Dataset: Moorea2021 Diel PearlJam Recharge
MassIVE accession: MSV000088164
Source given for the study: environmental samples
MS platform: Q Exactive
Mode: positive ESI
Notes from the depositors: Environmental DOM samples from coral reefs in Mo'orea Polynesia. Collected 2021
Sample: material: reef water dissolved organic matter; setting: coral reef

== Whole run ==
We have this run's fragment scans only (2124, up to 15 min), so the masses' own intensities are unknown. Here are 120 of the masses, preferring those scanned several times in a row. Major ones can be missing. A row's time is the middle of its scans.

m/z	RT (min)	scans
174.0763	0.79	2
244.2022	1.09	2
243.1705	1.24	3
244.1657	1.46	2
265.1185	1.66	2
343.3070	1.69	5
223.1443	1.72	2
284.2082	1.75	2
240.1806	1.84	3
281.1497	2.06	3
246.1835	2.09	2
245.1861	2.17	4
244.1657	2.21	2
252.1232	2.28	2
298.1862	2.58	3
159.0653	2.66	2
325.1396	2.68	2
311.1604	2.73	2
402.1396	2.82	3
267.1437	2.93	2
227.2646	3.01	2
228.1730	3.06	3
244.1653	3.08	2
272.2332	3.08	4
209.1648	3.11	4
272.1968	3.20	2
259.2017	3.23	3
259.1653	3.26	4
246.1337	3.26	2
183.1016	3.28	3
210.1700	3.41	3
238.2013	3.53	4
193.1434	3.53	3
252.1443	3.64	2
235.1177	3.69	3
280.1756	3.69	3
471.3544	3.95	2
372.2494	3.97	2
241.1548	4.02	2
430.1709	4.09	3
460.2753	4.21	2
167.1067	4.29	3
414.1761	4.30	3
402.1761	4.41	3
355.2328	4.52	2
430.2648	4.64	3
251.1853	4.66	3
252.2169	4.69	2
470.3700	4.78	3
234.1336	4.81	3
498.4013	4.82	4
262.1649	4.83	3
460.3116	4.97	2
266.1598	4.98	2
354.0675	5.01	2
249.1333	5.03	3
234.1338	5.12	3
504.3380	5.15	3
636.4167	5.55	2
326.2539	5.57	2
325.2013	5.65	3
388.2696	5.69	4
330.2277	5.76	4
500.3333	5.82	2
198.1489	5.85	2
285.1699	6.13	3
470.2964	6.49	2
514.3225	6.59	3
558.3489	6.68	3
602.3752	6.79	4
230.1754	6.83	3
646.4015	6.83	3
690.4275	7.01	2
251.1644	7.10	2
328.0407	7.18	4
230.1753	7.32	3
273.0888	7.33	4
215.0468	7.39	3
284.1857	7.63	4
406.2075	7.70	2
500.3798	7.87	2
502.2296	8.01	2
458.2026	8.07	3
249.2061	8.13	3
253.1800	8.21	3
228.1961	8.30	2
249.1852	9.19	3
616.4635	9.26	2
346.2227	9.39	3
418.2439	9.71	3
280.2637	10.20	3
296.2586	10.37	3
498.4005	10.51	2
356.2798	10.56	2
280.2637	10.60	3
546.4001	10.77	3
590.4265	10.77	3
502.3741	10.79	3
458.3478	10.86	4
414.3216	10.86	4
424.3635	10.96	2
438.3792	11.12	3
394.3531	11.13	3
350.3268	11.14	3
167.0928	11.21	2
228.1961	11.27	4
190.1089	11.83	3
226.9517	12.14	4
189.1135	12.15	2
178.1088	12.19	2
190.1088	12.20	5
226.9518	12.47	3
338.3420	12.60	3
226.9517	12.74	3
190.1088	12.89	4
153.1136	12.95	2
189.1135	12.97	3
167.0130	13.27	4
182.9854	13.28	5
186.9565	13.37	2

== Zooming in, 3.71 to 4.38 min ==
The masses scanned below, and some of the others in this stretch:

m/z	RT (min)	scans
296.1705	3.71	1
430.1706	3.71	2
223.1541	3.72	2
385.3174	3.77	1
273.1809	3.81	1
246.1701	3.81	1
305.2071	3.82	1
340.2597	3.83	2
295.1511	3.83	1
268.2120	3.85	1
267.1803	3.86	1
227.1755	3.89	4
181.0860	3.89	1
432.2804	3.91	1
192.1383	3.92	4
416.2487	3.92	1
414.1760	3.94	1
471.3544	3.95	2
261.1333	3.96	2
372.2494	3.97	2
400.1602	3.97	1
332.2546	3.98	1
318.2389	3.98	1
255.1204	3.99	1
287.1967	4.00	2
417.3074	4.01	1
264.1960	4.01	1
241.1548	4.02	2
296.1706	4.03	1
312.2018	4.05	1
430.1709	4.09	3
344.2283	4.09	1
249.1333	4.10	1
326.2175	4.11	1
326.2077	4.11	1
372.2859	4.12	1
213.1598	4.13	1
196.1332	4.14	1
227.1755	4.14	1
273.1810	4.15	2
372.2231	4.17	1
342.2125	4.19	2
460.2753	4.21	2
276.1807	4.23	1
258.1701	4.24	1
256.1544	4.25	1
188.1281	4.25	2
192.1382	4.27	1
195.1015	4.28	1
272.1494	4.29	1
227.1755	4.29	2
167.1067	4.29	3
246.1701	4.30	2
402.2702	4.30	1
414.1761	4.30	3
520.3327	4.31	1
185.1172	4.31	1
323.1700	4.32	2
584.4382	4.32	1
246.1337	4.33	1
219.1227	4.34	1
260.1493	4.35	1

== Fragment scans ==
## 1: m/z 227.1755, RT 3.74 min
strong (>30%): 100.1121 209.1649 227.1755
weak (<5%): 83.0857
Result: Ion formula C12H23N2O2+; adduct and structure open.
Peak formulas, by exact mass:
  227.1755: precursor
  209.1649: C12H21N2O+ (loss of H2O)
  100.1121: C6H14N+

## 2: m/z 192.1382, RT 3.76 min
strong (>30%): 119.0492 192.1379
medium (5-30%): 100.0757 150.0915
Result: Best structure, with high confidence: DEET, CCN(CC)C(=O)c1cccc(C)c1 (C12H17NO, [M+H]+).
Peak formulas, by exact mass:
  192.1379: precursor
  150.0915: C9H12NO+ (loss of C3H6)
  119.0492: C8H7O+ (piece *C(=O)c1cccc(C)c1)
  100.0757: C5H10NO+ (piece *C(=O)N(CC)CC)
Chance of each structure for C12H17NO [M+H]+:
  DEET, CCN(CC)C(=O)c1cccc(C)c1: 0.93
  other: 0.07

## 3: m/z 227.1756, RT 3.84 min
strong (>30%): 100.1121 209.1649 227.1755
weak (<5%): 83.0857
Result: Ion formula C12H23N2O2+; adduct and structure open.
Peak formulas, by exact mass:
  227.1755: precursor
  209.1649: C12H21N2O+ (loss of H2O)
  100.1121: C6H14N+
  83.0857: C6H11+

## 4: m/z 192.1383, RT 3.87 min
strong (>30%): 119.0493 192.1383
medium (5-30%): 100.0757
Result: Ion formula C12H18NO+; adduct and structure open. Likely class: Benzene and substituted derivatives.
Peak formulas, by exact mass:
  192.1383: precursor
  119.0493: C8H7O+ (loss of C4H11N)
  100.0757: C5H10NO+ (loss of C7H8)

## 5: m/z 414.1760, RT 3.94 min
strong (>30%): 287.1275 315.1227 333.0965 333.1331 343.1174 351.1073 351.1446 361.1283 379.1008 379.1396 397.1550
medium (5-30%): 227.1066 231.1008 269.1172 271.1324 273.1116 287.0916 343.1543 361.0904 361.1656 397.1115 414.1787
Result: C19H28NO9+; most likely C19H24O9 as [M+NH4]+. No structure assigned.
Peak formulas, by exact mass:
  414.1787: precursor
  379.1396: C19H23O8+ (loss of H2O + NH3)
  361.1283: C19H21O7+ (loss of 2 H2O + NH3)
  351.1446: C18H23O7+ (loss of CH5NO2)
  351.1073: C17H19O8+
  343.1174: C19H19O6+
  333.1331: C18H21O6+
  333.0965: C17H17O7+
  315.1227: C18H19O5+
  287.1275: C17H19O4+
  287.0916: C16H15O5+
  273.1116: C16H17O4+
  271.1324: C17H19O3+
  269.1172: C17H17O3+
  227.1066: C15H15O2+

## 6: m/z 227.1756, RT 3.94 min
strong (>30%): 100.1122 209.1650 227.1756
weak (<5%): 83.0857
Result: Ion formula C12H23N2O2+; adduct and structure open.
Peak formulas, by exact mass:
  227.1756: precursor
  209.1650: C12H21N2O+ (loss of H2O)
  100.1122: C6H14N+

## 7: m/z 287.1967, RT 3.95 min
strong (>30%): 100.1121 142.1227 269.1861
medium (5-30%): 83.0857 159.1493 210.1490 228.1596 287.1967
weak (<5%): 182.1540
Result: Ion formula C14H27N2O4+; adduct and structure open. Likely class: Fatty Acyls.
Peak formulas, by exact mass:
  287.1967: precursor
  269.1861: C14H25N2O3+ (loss of H2O)
  228.1596: C12H22NO3+ (loss of C2H5NO)
  210.1490: C12H20NO2+ (loss of C2H7NO2)
  182.1540: C11H20NO+
  159.1493: C8H19N2O+
  142.1227: C8H16NO+
  100.1121: C6H14N+
  83.0857: C6H11+

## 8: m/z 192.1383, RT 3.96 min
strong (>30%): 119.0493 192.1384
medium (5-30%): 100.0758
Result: Ion formula C12H18NO+; adduct and structure open. Likely class: Benzene and substituted derivatives.
Peak formulas, by exact mass:
  192.1384: precursor
  119.0493: C8H7O+ (loss of C4H11N)
  100.0758: C5H10NO+ (loss of C7H8)

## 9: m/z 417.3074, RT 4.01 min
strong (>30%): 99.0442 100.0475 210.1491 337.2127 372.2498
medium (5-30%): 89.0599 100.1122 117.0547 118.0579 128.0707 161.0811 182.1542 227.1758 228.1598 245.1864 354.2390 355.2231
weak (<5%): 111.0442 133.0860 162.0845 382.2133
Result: Best ion formula, uncertain: C20H41N4O5+.
Peak formulas, by exact mass:
  372.2498: C18H34N3O5+ (loss of C2H7N)
  354.2390: C18H32N3O4+
  245.1864: C12H25N2O3+
  228.1598: C12H22NO3+
  227.1758: C12H23N2O2+
  210.1491: C12H20NO2+
  182.1542: C11H20NO+
  161.0811: C7H13O4+
  128.0707: C6H10NO2+
  117.0547: C5H9O3+
  100.1122: C6H14N+
  99.0442: C5H7O2+

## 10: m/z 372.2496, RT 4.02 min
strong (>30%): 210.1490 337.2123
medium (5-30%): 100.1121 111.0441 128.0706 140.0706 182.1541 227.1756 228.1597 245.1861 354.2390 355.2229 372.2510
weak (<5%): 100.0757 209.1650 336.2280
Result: Ion formula C18H34N3O5+; adduct and structure open.
Peak formulas, by exact mass:
  372.2510: precursor
  355.2229: C18H31N2O5+ (loss of NH3)
  354.2390: C18H32N3O4+ (loss of H2O)
  337.2123: C18H29N2O4+ (loss of H2O + NH3)
  245.1861: C12H25N2O3+
  228.1597: C12H22NO3+
  227.1756: C12H23N2O2+
  210.1490: C12H20NO2+
  209.1650: C12H21N2O+
  182.1541: C11H20NO+
  140.0706: C7H10NO2+
  128.0706: C6H10NO2+
  111.0441: C6H7O2+
  100.1121: C6H14N+
  100.0757: C5H10NO+

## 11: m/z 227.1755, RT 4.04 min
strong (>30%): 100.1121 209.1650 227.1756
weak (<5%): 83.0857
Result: Ion formula C12H23N2O2+; adduct and structure open. Possibly formed in the source.
Peak formulas, by exact mass:
  227.1756: precursor
  209.1650: C12H21N2O+ (loss of H2O)
  100.1121: C6H14N+

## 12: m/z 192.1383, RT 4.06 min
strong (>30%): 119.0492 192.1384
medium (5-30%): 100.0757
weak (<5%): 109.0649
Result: Ion formula C12H18NO+; adduct and structure open. Likely class: Benzene and substituted derivatives.
Peak formulas, by exact mass:
  192.1384: precursor
  119.0492: C8H7O+ (loss of C4H11N)
  100.0757: C5H10NO+ (loss of C7H8)

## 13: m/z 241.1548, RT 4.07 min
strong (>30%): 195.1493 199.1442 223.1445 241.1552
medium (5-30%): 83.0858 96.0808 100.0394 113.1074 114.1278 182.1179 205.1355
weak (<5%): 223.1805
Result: Ion formula C12H21N2O3+; adduct and structure open.
Peak formulas, by exact mass:
  241.1552: precursor
  223.1445: C12H19N2O2+ (loss of H2O)
  199.1442: C10H19N2O2+ (loss of C2H2O)
  195.1493: C11H19N2O+ (loss of CH2O2)
  182.1179: C10H16NO2+ (loss of C2H5NO)
  114.1278: C7H16N+
  113.1074: C6H13N2+
  100.0394: C4H6NO2+
  96.0808: C6H10N+
  83.0858: C6H11+

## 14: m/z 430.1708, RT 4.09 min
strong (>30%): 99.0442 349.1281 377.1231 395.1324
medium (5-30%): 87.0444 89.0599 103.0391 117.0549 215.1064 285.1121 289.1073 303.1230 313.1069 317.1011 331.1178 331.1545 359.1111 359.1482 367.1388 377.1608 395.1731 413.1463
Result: C19H28NO10+; most likely C19H24O10 as [M+NH4]+. No structure assigned.
Peak formulas, by exact mass:
  413.1463: C19H25O10+ (loss of NH3)
  377.1231: C19H21O8+ (loss of 2 H2O + NH3)
  367.1388: C18H23O8+ (loss of CH5NO2)
  349.1281: C18H21O7+
  331.1178: C18H19O6+
  317.1011: C17H17O6+
  313.1069: C18H17O5+
  303.1230: C17H19O5+
  289.1073: C16H17O5+
  285.1121: C17H17O4+
  215.1064: C14H15O2+
  117.0549: C5H9O3+
  103.0391: C4H7O3+
  99.0442: C5H7O2+
  89.0599: C4H9O2+
  87.0444: C4H7O2+

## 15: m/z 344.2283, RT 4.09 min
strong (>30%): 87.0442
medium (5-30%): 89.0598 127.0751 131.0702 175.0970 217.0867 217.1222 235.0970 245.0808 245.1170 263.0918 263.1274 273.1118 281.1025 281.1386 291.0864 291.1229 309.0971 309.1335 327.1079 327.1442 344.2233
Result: Best ion formula, uncertain: C14H34NO8+. Another ion of the same compound would help confirm this.

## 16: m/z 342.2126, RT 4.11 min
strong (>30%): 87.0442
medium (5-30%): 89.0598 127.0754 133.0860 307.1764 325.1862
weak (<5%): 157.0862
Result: C14H32NO8+; most likely C14H28O8 as [M+NH4]+. No structure assigned.
Peak formulas, by exact mass:
  325.1862: C14H29O8+ (loss of NH3)
  307.1764: C14H27O7+ (loss of H2O + NH3)
  157.0862: C8H13O3+
  133.0860: C6H13O3+
  127.0754: C7H11O2+
  89.0598: C4H9O2+
  87.0442: C4H7O2+
Chance of each structure for C14H28O8 [M+NH4]+:
  formylmethyl hexaethylene glycol, O=CCOCCOCCOCCOCCOCCOCCO: 0.21
  other: 0.79

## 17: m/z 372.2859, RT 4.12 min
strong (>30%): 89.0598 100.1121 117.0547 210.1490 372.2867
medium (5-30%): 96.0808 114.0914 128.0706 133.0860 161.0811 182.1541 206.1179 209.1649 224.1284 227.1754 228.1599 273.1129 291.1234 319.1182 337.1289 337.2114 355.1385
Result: Best ion formula, uncertain: C19H38N3O4+.
Peak formulas, by exact mass:
  372.2867: precursor
  228.1599: C12H22NO3+
  227.1754: C12H23N2O2+
  210.1490: C12H20NO2+
  209.1649: C12H21N2O+
  182.1541: C11H20NO+
  161.0811: C7H13O4+
  128.0706: C6H10NO2+
  117.0547: C5H9O3+
  114.0914: C6H12NO+
  100.1121: C6H14N+
  96.0808: C6H10N+

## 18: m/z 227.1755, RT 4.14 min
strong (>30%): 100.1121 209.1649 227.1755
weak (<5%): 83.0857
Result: Ion formula C12H23N2O2+; adduct and structure open.
Peak formulas, by exact mass:
  227.1755: precursor
  209.1649: C12H21N2O+ (loss of H2O)
  100.1121: C6H14N+

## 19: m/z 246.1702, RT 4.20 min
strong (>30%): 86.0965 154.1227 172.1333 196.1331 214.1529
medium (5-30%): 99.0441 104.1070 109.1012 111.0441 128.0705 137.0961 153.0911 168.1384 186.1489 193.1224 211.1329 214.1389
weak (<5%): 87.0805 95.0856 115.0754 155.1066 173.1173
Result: Ion formula C12H24NO4+; adduct and structure open.
Peak formulas, by exact mass:
  211.1329: C12H19O3+ (loss of H2O + NH3)
  196.1331: C11H18NO2+
  193.1224: C12H17O2+ (loss of 2 H2O + NH3)
  186.1489: C10H20NO2+ (loss of C2H4O2)
  173.1173: C9H17O3+ (loss of C3H7NO)
  172.1333: C9H18NO2+ (loss of C3H6O2)
  168.1384: C10H18NO+ (loss of C2H6O3)
  155.1066: C9H15O2+ (loss of C3H9NO2)
  154.1227: C9H16NO+ (loss of C3H8O3)
  153.0911: C9H13O2+
  137.0961: C9H13O+
  128.0705: C6H10NO2+
  111.0441: C6H7O2+
  109.1012: C8H13+
  104.1070: C5H14NO+
  99.0441: C5H7O2+
  95.0856: C7H11+
  87.0805: C5H11O+
  86.0965: C5H12N+

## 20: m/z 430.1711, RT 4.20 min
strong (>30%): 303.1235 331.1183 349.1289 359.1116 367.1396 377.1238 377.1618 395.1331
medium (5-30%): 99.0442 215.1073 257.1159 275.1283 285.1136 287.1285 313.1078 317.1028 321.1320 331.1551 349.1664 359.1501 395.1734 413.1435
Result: C19H28NO10+; most likely C19H24O10 as [M+NH4]+. No structure assigned.
Peak formulas, by exact mass:
  413.1435: C19H25O10+ (loss of NH3)
  395.1331: C19H23O9+ (loss of H2O + NH3)
  377.1238: C19H21O8+ (loss of 2 H2O + NH3)
  367.1396: C18H23O8+ (loss of CH5NO2)
  359.1116: C19H19O7+
  349.1289: C18H21O7+
  331.1183: C18H19O6+
  317.1028: C17H17O6+
  313.1078: C18H17O5+
  303.1235: C17H19O5+
  287.1285: C17H19O4+
  285.1136: C17H17O4+
  275.1283: C16H19O4+
  215.1073: C14H15O2+
  99.0442: C5H7O2+

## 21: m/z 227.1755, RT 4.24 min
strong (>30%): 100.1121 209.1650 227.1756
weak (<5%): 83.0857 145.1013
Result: Ion formula C12H23N2O2+; adduct and structure open.
Peak formulas, by exact mass:
  227.1756: precursor
  209.1650: C12H21N2O+ (loss of H2O)
  100.1121: C6H14N+

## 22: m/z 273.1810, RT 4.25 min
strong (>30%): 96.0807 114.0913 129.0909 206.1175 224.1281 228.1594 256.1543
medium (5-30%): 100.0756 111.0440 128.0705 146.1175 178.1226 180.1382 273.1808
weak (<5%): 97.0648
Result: C13H25N2O4+; most likely C13H24N2O4 as [M+H]+. No structure assigned.
Peak formulas, by exact mass:
  273.1808: precursor
  256.1543: C13H22NO4+ (loss of NH3)
  228.1594: C12H22NO3+ (loss of CH3NO)
  224.1281: C12H18NO3+
  206.1175: C12H16NO2+
  180.1382: C11H18NO+ (loss of C2H7NO3)
  178.1226: C11H16NO+
  146.1175: C7H16NO2+
  129.0909: C7H13O2+
  128.0705: C6H10NO2+
  114.0913: C6H12NO+
  111.0440: C6H7O2+
  100.0756: C5H10NO+
  96.0807: C6H10N+
Chance of each structure for C13H24N2O4 [M+H]+:
  COC(=O)CCCCCNC(=O)CCCCC(N)=O (in silico): 0.19
  other: 0.81

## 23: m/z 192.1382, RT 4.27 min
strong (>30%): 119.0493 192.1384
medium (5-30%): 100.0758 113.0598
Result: Ion formula C12H18NO+; adduct and structure open.
Peak formulas, by exact mass:
  192.1384: precursor
  119.0493: C8H7O+ (loss of C4H11N)
  100.0758: C5H10NO+ (loss of C7H8)

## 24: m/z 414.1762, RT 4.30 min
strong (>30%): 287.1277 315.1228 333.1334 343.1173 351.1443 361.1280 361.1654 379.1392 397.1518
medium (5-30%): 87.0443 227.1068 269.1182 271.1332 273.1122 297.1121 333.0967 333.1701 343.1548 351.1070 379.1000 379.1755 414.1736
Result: C19H28NO9+; most likely C19H24O9 as [M+NH4]+. No structure assigned.
Peak formulas, by exact mass:
  414.1736: precursor
  379.1392: C19H23O8+ (loss of H2O + NH3)
  361.1280: C19H21O7+ (loss of 2 H2O + NH3)
  351.1443: C18H23O7+ (loss of CH5NO2)
  351.1070: C17H19O8+
  343.1173: C19H19O6+
  333.1334: C18H21O6+
  333.0967: C17H17O7+
  315.1228: C18H19O5+
  297.1121: C18H17O4+
  287.1277: C17H19O4+
  273.1122: C16H17O4+
  271.1332: C17H19O3+
  269.1182: C17H17O3+
  227.1068: C15H15O2+
  87.0443: C4H7O2+

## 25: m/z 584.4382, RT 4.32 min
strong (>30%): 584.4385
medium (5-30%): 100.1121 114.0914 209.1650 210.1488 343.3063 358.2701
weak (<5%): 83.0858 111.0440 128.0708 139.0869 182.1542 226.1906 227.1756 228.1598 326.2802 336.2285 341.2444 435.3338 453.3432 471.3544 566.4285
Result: C30H58N5O6+; most likely C30H57N5O6 as [M+H]+. No structure assigned. Likely class: Fatty Acyls.
Peak formulas, by exact mass:
  584.4385: precursor
  566.4285: C30H56N5O5+ (loss of H2O)
  471.3544: C24H47N4O5+
  453.3432: C24H45N4O4+
  435.3338: C24H43N4O3+
  358.2701: C18H36N3O4+
  343.3063: C18H39N4O2+
  341.2444: C18H33N2O4+
  336.2285: C18H30N3O3+
  326.2802: C18H36N3O2+
  228.1598: C12H22NO3+
  227.1756: C12H23N2O2+
  210.1488: C12H20NO2+
  209.1650: C12H21N2O+
  182.1542: C11H20NO+
  139.0869: C7H11N2O+
  128.0708: C6H10NO2+
  114.0914: C6H12NO+
  111.0440: C6H7O2+
  100.1121: C6H14N+
  83.0858: C6H11+

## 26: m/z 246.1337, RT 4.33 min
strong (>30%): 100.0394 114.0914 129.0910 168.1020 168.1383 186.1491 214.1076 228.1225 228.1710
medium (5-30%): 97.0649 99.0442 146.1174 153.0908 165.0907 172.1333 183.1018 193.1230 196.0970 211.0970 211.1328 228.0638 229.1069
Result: C11H20NO5+; most likely C11H19NO5 as [M+H]+. No structure assigned.
Peak formulas, by exact mass:
  229.1069: C11H17O5+ (loss of NH3)
  228.1225: C11H18NO4+ (loss of H2O)
  214.1076: C10H16NO4+ (loss of CH4O)
  211.0970: C11H15O4+ (loss of H2O + NH3)
  196.0970: C10H14NO3+
  183.1018: C10H15O3+ (loss of CH5NO2)
  172.1333: C9H18NO2+ (loss of C2H2O3)
  168.1383: C10H18NO+ (loss of CH2O4)
  168.1020: C9H14NO2+ (loss of C2H6O3)
  165.0907: C10H13O2+
  153.0908: C9H13O2+ (loss of C2H7NO3)
  146.1174: C7H16NO2+
  129.0910: C7H13O2+
  114.0914: C6H12NO+
  100.0394: C4H6NO2+
  99.0442: C5H7O2+
  97.0649: C6H9O+
Chance of each structure for C11H19NO5 [M+H]+:
  6-[(4-methoxy-4-oxobutanoyl)amino]hexanoic acid, COC(=O)CCC(=O)NCCCCCC(=O)O: 0.25
  COC(=O)CCCCCNC(=O)CCC(=O)O (in silico): 0.12
  other: 0.63

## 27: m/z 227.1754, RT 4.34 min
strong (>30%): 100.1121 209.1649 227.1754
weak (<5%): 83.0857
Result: Ion formula C12H23N2O2+; adduct and structure open.
Peak formulas, by exact mass:
  227.1754: precursor
  209.1649: C12H21N2O+ (loss of H2O)
  100.1121: C6H14N+
  83.0857: C6H11+

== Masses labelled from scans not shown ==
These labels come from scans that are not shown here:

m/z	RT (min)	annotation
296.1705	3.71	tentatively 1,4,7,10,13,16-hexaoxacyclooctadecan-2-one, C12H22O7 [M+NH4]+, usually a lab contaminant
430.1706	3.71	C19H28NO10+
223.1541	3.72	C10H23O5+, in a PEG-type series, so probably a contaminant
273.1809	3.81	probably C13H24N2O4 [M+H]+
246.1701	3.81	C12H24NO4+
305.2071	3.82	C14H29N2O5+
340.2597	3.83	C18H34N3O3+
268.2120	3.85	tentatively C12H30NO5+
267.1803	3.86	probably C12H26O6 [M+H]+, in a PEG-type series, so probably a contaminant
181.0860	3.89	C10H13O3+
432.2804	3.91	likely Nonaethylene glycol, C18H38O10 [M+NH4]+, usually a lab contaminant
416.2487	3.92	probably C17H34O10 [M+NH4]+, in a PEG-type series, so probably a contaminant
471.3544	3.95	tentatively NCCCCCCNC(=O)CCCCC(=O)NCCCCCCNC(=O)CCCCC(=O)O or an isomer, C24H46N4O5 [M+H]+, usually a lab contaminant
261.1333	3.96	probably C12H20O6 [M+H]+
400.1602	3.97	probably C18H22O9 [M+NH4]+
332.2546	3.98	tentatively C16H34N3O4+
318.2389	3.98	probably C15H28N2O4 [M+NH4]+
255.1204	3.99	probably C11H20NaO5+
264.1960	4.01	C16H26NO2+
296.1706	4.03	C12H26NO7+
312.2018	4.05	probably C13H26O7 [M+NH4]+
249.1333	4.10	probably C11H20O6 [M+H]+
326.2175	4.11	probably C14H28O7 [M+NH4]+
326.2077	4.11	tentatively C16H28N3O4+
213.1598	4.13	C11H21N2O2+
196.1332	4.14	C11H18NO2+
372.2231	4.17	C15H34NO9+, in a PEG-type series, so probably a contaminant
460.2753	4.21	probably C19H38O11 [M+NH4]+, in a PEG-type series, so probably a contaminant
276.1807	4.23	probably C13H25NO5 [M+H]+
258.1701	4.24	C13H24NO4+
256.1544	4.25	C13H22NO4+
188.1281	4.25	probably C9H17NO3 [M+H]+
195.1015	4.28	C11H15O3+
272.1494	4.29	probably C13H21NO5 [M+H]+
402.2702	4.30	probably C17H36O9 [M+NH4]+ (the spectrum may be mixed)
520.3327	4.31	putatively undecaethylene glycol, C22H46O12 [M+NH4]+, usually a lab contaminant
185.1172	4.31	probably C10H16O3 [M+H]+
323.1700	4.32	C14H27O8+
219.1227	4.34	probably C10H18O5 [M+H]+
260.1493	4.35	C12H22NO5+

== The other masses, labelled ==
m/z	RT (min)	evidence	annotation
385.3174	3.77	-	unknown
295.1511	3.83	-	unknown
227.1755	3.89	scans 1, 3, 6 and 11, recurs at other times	C12H23N2O2+ (perhaps background, or a peak's tail)
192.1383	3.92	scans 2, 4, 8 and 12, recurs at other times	DEET, C12H17NO [M+H]+ (perhaps background, or a peak's tail)
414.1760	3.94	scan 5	probably C19H24O9 [M+NH4]+
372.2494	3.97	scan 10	C18H34N3O5+
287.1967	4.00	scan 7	C14H27N2O4+
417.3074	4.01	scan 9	tentatively C20H41N4O5+
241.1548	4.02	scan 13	C12H21N2O3+
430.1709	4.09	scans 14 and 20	probably C19H24O10 [M+NH4]+
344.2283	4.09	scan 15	tentatively C14H34NO8+, in a PEG-type series, so probably a contaminant
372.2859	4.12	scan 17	tentatively C19H38N3O4+
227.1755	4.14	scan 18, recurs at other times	C12H23N2O2+ (perhaps background, or a peak's tail)
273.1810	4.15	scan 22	probably C13H24N2O4 [M+H]+
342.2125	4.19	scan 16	probably C14H28O8 [M+NH4]+, in a PEG-type series, so probably a contaminant
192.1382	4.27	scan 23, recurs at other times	C12H18NO+ (perhaps background, or a peak's tail)
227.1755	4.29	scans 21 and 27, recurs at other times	C12H23N2O2+ (perhaps background, or a peak's tail)
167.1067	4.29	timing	probably [M+H-H2O]+ of the molecule that gives 185.1172 (C10H16O3)
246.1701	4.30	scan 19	C12H24NO4+
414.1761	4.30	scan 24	probably C19H24O9 [M+NH4]+
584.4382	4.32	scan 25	probably C30H57N5O6 [M+H]+
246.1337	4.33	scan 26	probably C11H19NO5 [M+H]+

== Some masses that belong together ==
- At 4.31 min, 2 masses probably come from one molecule, C10H16O3: 185.1172 [M+H]+ and 167.1067 [M+H-H2O]+.